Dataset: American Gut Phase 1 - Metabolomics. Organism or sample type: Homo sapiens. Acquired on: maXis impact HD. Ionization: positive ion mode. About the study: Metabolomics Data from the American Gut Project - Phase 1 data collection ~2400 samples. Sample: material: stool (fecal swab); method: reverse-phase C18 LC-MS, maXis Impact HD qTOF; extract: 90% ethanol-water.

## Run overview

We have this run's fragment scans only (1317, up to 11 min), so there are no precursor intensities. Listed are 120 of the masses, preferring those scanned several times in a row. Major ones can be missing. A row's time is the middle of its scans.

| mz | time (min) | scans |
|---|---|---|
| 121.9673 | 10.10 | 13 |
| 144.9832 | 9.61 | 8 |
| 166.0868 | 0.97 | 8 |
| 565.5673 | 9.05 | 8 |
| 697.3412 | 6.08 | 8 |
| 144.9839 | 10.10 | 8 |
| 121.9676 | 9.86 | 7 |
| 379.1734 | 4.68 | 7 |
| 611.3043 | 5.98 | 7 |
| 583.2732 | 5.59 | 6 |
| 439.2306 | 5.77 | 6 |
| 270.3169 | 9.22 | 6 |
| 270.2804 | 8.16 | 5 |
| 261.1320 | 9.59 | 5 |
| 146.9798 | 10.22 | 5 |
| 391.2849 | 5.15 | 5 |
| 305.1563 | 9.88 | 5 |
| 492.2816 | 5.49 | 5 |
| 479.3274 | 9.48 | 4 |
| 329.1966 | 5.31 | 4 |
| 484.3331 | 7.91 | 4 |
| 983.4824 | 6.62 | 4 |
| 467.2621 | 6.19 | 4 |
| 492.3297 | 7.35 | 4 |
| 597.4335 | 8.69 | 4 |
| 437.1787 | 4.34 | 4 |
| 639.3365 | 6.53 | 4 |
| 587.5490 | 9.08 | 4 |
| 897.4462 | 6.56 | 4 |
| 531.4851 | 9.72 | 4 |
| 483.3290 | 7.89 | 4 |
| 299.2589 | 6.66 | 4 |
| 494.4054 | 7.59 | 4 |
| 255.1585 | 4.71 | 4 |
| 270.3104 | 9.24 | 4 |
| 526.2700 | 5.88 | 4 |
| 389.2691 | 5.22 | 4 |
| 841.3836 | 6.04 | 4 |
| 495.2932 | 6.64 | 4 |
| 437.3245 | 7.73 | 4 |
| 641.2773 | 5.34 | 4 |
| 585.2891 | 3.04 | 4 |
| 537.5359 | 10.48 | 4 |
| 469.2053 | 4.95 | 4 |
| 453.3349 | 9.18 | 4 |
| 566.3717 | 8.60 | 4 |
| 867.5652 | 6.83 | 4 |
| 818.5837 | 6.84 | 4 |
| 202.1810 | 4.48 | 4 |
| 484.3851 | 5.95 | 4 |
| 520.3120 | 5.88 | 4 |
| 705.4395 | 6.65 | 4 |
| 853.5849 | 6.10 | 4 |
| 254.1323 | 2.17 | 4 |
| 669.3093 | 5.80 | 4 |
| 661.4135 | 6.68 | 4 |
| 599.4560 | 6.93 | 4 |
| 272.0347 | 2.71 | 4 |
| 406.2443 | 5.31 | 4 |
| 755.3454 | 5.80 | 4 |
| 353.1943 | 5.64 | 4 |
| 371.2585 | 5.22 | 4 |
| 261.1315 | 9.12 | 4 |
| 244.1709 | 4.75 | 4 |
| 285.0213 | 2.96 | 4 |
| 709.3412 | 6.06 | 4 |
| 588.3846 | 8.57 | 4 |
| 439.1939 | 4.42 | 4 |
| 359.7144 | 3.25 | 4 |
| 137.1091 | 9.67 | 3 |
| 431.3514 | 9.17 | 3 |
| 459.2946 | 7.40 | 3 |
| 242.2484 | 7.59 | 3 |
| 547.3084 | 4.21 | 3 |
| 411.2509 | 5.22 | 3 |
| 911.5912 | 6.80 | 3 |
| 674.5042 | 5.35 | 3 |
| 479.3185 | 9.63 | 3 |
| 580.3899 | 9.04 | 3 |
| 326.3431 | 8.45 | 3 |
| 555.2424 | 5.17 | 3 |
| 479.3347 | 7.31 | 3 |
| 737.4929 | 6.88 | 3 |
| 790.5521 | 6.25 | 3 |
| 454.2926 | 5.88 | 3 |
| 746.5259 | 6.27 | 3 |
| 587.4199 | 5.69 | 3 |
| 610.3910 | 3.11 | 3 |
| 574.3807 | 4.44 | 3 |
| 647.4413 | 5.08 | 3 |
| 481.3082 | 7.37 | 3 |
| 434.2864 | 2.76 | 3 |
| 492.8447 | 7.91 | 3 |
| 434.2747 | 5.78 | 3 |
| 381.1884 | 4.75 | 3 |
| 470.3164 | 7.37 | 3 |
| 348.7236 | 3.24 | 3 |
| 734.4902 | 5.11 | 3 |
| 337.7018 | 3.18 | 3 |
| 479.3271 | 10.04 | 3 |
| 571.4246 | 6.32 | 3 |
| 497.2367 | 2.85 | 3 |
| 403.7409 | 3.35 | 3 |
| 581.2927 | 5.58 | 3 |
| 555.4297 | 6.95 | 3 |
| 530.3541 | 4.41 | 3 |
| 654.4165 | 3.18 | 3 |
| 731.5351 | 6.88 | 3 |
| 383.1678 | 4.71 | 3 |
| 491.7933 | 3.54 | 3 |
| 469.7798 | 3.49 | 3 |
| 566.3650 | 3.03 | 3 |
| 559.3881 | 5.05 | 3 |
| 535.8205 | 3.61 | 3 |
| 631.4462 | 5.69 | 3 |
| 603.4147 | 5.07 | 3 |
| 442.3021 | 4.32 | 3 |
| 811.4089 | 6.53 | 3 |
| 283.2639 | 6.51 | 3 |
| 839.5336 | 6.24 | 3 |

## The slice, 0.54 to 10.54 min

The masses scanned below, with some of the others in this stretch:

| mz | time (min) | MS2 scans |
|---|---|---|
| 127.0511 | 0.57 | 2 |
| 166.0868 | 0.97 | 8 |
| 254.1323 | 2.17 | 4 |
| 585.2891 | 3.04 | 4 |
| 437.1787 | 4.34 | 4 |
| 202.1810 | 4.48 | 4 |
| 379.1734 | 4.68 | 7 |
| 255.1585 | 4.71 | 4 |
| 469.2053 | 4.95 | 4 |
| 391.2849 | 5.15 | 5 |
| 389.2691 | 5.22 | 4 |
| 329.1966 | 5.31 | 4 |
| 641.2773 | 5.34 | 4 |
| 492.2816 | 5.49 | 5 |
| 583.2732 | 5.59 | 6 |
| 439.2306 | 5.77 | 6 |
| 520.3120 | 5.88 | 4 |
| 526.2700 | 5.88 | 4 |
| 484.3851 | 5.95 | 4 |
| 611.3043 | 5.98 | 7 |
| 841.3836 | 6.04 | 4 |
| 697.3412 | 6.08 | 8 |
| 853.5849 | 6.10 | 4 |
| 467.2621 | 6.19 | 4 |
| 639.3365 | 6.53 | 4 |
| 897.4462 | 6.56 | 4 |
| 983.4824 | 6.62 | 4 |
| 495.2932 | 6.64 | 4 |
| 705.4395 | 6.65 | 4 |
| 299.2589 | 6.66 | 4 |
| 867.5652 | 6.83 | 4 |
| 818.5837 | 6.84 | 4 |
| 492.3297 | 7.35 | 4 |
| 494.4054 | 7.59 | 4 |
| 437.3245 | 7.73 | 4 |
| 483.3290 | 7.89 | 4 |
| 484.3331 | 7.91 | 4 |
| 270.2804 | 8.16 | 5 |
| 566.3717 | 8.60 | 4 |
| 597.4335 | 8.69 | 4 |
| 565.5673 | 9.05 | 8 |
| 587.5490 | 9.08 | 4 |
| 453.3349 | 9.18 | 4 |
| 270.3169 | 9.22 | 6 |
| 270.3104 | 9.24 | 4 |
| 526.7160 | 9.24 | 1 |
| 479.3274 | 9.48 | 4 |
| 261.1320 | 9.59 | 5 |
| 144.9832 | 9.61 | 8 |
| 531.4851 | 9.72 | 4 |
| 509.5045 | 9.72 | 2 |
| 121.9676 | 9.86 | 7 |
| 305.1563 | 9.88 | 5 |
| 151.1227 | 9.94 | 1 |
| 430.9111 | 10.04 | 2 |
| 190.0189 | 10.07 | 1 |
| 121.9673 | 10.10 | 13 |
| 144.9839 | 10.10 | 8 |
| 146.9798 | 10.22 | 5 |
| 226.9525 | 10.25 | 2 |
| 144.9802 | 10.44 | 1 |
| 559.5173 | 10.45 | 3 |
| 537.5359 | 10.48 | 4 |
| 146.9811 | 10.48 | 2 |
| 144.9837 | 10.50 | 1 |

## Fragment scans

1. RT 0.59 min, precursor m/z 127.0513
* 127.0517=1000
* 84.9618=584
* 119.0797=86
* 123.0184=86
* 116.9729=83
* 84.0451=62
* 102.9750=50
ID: Losses from the precursor: HNCO to 84.0451. Low-mass fragments fit 84.0451 C4H6NO+.

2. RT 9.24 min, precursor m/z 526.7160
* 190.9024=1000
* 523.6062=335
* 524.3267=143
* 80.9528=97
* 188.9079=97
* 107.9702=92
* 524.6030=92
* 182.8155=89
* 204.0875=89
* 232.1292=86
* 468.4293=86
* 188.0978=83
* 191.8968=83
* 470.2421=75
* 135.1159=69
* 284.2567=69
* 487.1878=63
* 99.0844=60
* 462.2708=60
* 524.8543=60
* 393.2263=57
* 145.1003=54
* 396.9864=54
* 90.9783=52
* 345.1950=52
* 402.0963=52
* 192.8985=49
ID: Low-mass fragments fit 145.1003 C11H13+, 135.1159 C10H15+.

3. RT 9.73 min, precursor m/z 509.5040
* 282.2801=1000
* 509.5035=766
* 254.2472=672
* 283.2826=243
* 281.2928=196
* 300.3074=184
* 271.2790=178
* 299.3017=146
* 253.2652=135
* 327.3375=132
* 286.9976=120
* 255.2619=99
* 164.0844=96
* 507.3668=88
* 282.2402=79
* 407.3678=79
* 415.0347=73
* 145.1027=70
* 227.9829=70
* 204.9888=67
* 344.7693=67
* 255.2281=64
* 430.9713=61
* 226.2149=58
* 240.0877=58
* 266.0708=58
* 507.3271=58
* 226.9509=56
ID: Ion formula probably C32H65N2O2+. (p = 0.74) Likely class: Fatty Acyls.

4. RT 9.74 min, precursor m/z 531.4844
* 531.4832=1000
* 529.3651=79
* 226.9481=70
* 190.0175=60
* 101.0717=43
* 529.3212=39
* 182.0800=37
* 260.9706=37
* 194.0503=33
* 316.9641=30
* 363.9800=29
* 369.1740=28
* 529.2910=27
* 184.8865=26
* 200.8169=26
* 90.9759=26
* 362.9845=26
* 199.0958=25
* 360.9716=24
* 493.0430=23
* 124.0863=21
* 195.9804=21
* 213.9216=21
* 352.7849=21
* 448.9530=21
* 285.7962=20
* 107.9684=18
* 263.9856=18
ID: Ion formula probably C32H64N2NaO2+. This ion alone may not settle the call.

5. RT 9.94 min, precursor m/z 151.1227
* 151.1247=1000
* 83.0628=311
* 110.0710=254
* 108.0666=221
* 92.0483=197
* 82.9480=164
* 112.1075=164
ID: Losses from the precursor: C3H9N to 92.0483. Ion C9H15N2+, likely [M+H]+ of C9H14N2; structure open.

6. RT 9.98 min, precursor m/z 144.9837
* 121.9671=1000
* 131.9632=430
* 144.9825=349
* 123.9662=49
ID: Ion formula probably C5H2N2NaS+. This scan alone may not settle the call. Some main peaks are unassigned, so the spectrum may be mixed.

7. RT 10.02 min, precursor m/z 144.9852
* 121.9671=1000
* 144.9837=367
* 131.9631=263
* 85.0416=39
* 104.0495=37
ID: Reads as inorganic or metal-containing ion. This scan alone may not settle the call. (p = 0.61)

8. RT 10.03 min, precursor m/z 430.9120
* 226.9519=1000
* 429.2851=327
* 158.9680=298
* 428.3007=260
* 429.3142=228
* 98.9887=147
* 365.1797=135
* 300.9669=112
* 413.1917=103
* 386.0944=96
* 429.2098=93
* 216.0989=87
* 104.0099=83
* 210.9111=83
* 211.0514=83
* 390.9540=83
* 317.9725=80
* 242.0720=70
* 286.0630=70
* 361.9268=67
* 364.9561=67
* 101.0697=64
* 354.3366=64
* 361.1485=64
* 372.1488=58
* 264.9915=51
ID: Reads as salt cluster ion. This scan alone may not settle the call. (p = 0.69)

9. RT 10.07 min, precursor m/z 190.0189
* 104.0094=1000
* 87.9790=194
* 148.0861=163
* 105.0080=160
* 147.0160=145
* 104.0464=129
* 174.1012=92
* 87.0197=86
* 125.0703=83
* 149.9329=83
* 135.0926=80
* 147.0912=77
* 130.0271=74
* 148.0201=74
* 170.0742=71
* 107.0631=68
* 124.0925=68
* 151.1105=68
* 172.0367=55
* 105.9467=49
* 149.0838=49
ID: No annotation.

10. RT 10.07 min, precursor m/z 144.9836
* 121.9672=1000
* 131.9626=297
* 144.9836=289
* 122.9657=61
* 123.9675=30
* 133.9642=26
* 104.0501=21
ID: Reads as inorganic or metal-containing ion. (p = 0.80)

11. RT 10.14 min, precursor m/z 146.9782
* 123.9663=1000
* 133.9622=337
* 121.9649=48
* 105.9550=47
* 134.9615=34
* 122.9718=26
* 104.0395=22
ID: Reads as inorganic or metal-containing ion. (p = 0.80)

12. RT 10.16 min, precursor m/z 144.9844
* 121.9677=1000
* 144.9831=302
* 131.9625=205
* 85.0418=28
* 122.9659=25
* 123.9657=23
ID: Reads as inorganic or metal-containing ion. This scan alone may not settle the call. (p = 0.70)

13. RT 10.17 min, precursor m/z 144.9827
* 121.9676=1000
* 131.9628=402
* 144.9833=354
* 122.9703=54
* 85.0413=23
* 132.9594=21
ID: Reads as inorganic or metal-containing ion. (p = 0.80)

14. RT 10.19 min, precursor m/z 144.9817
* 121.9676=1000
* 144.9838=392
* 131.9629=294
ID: Reads as inorganic or metal-containing ion. (p = 0.80)

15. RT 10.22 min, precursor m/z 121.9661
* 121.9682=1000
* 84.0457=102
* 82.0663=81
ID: Reads as inorganic or metal-containing ion. This scan alone may not settle the call. (p = 0.55)

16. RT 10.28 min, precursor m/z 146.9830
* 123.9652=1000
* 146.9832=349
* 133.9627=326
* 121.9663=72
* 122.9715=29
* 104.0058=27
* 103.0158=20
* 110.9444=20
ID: Reads as inorganic or metal-containing ion. (p = 0.80)

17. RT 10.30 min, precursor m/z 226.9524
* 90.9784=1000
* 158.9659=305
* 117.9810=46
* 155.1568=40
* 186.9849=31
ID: Reads as salt cluster ion. This scan alone may not settle the call. (p = 0.92)

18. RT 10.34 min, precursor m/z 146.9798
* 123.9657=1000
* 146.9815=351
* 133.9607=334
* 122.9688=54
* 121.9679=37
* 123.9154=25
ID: Reads as inorganic or metal-containing ion. (p = 0.80)

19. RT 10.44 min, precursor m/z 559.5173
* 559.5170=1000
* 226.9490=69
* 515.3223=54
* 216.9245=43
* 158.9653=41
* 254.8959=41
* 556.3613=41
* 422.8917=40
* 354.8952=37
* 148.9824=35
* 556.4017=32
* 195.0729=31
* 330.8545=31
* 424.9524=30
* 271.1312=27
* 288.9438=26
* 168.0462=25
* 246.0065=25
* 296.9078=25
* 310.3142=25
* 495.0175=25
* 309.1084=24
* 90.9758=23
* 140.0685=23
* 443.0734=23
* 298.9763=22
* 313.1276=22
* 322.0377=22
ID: Ion formula probably C34H68N2NaO2+. This ion alone may not settle the call.

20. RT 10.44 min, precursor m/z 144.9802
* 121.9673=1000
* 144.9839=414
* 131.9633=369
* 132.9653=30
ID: Reads as inorganic or metal-containing ion. This scan alone may not settle the call. (p = 0.56)

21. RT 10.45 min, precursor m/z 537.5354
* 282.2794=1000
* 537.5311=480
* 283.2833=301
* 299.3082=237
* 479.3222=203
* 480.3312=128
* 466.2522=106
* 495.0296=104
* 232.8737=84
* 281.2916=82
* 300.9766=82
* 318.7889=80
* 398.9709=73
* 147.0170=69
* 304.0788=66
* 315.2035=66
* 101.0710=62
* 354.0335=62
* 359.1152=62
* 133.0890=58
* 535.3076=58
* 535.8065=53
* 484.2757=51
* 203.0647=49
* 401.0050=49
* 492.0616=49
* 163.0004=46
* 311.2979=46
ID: Assigned product ions: 282.2794 C18H36NO+, 101.0710 C4H9N2O+. Ion C34H69N2O2+, likely [M+H]+ of C34H68N2O2; structure open.

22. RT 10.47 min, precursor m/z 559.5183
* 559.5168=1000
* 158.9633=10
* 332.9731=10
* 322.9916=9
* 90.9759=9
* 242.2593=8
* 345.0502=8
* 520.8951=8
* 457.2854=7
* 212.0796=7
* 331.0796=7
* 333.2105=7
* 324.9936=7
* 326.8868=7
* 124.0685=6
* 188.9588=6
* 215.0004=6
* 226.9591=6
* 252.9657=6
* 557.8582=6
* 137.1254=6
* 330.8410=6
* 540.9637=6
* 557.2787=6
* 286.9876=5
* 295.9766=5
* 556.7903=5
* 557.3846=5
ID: Elutes with scan 21, and together they fit one molecule, C34H68N2O2, as [M+H]+ there and [M+Na]+ here. The ion is then C34H68N2NaO2+.

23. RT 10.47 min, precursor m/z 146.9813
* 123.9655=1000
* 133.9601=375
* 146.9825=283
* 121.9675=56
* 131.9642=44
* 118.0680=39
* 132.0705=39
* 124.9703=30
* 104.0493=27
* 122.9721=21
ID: Reads as inorganic or metal-containing ion. (p = 0.80)

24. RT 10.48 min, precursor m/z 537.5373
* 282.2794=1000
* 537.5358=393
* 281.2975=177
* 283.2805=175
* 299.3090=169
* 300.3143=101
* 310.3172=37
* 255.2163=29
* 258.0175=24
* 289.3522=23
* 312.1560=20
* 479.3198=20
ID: Ion C34H69N2O2+, likely [M+H]+ of C34H68N2O2; structure open. This scan alone may not settle the call. (p = 0.79).
Candidates for C34H68N2O2 [M+H]+, with the chance of each:
- N-[2-(hexadecanoylamino)ethyl]hexadecanamide, CCCCCCCCCCCCCCCC(=O)NCCNC(=O)CCCCCCCCCCCCCCC 0.24
- 2-hexyl-N-[2-(2-hexyldecanoylamino)ethyl]decanamide, CCCCCCCCC(CCCCCC)C(=O)NCCNC(=O)C(CCCCCC)CCCCCCCC 0.04
- not listed 0.72

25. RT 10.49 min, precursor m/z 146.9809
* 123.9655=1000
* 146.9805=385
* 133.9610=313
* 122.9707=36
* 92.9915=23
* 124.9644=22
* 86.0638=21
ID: Reads as inorganic or metal-containing ion. (p = 0.80)

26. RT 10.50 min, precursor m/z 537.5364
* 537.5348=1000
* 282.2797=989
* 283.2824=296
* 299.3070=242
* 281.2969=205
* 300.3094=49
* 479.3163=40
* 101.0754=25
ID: Ion C34H69N2O2+, likely [M+H]+ of C34H68N2O2; structure open. This scan alone may not settle the call. (p = 0.79).
Candidates for C34H68N2O2 [M+H]+, with the chance of each:
- N-[2-(hexadecanoylamino)ethyl]hexadecanamide, CCCCCCCCCCCCCCCC(=O)NCCNC(=O)CCCCCCCCCCCCCCC 0.24
- 2-hexyl-N-[2-(2-hexyldecanoylamino)ethyl]decanamide, CCCCCCCCC(CCCCCC)C(=O)NCCNC(=O)C(CCCCCC)CCCCCCCC 0.04
- not listed 0.72

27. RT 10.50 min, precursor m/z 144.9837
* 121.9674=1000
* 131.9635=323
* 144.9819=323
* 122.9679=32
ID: Ion formula probably C5H2N2NaS+. This scan alone may not settle the call. Some main peaks are unassigned, so the spectrum may be mixed.

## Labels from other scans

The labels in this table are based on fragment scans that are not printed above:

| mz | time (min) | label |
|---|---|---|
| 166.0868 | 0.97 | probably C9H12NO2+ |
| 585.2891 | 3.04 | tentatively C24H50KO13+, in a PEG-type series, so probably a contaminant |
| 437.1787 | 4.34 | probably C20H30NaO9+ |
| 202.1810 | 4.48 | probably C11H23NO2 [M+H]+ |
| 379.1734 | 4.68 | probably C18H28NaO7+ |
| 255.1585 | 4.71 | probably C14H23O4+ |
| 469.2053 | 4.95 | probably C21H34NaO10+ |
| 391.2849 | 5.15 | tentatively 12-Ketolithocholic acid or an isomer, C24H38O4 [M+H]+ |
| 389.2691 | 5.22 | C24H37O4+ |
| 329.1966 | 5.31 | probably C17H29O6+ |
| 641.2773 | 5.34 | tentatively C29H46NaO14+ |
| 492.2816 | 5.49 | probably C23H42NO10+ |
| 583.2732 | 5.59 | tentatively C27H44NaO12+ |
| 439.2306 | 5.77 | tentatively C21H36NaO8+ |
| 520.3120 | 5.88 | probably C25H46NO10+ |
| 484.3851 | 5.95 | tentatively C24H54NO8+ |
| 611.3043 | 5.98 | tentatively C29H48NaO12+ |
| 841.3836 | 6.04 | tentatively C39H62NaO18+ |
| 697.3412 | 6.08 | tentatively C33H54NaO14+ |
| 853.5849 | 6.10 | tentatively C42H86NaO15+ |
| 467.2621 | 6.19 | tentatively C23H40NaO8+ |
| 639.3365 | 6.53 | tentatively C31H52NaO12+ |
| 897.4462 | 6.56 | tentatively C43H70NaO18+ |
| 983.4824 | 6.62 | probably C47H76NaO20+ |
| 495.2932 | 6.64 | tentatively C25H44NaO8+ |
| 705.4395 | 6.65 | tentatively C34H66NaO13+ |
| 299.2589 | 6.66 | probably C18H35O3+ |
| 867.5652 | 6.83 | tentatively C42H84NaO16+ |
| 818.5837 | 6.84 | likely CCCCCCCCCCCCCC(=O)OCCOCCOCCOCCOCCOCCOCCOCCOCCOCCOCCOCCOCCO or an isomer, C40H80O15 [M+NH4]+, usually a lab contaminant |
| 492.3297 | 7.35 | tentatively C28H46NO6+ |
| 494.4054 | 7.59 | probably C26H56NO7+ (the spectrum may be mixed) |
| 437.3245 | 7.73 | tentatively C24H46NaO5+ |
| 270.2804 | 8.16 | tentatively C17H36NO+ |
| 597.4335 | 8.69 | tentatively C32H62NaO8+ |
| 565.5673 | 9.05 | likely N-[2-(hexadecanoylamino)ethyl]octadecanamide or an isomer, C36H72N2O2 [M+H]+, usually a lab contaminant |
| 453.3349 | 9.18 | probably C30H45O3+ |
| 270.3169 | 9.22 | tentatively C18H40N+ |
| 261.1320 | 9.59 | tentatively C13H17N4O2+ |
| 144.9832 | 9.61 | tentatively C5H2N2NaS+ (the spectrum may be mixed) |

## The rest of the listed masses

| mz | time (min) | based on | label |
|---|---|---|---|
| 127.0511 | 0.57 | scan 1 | unknown |
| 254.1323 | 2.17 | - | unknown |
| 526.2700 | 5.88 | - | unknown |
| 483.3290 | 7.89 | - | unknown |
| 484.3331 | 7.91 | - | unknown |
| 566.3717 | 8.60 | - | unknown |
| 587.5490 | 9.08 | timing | probably [M+Na]+ of the molecule that gives 565.5673 (likely N-[2-(hexadecanoylamino)ethyl]octadecanamide or an isomer), usually a lab contaminant |
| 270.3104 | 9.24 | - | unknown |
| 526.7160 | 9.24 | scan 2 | unknown |
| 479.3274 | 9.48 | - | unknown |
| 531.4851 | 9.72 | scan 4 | tentatively C32H64N2NaO2+ |
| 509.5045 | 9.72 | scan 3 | tentatively C32H65N2O2+ |
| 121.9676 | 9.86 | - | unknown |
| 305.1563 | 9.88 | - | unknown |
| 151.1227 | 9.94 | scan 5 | probably C9H14N2 [M+H]+ |
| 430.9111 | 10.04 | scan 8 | probably a salt cluster ion |
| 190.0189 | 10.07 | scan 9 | unknown |
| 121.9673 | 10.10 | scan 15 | probably an inorganic or metal-containing ion |
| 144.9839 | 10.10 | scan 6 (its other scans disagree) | tentatively C5H2N2NaS+ (the spectrum may be mixed) |
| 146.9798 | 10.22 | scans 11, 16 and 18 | probably an inorganic or metal-containing ion |
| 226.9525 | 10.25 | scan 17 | probably a salt cluster ion |
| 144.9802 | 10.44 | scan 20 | probably an inorganic or metal-containing ion |
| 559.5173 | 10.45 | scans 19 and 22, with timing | probably [M+Na]+ of the molecule that gives 537.5359 (C34H68N2O2) |
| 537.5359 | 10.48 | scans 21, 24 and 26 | probably C34H68N2O2 [M+H]+ |
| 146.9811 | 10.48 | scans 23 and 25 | probably an inorganic or metal-containing ion |
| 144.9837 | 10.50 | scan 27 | tentatively C5H2N2NaS+ (the spectrum may be mixed) |

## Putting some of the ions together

- At 9.05 min, 2 masses probably come from one molecule, likely N-[2-(hexadecanoylamino)ethyl]octadecanamide or an isomer (C36H72N2O2), usually a lab contaminant: 565.5673 [M+H]+ and 587.5490 [M+Na]+.
- At 10.48 min, 2 masses probably come from one molecule, C34H68N2O2: 537.5359 [M+H]+ and 559.5173 [M+Na]+.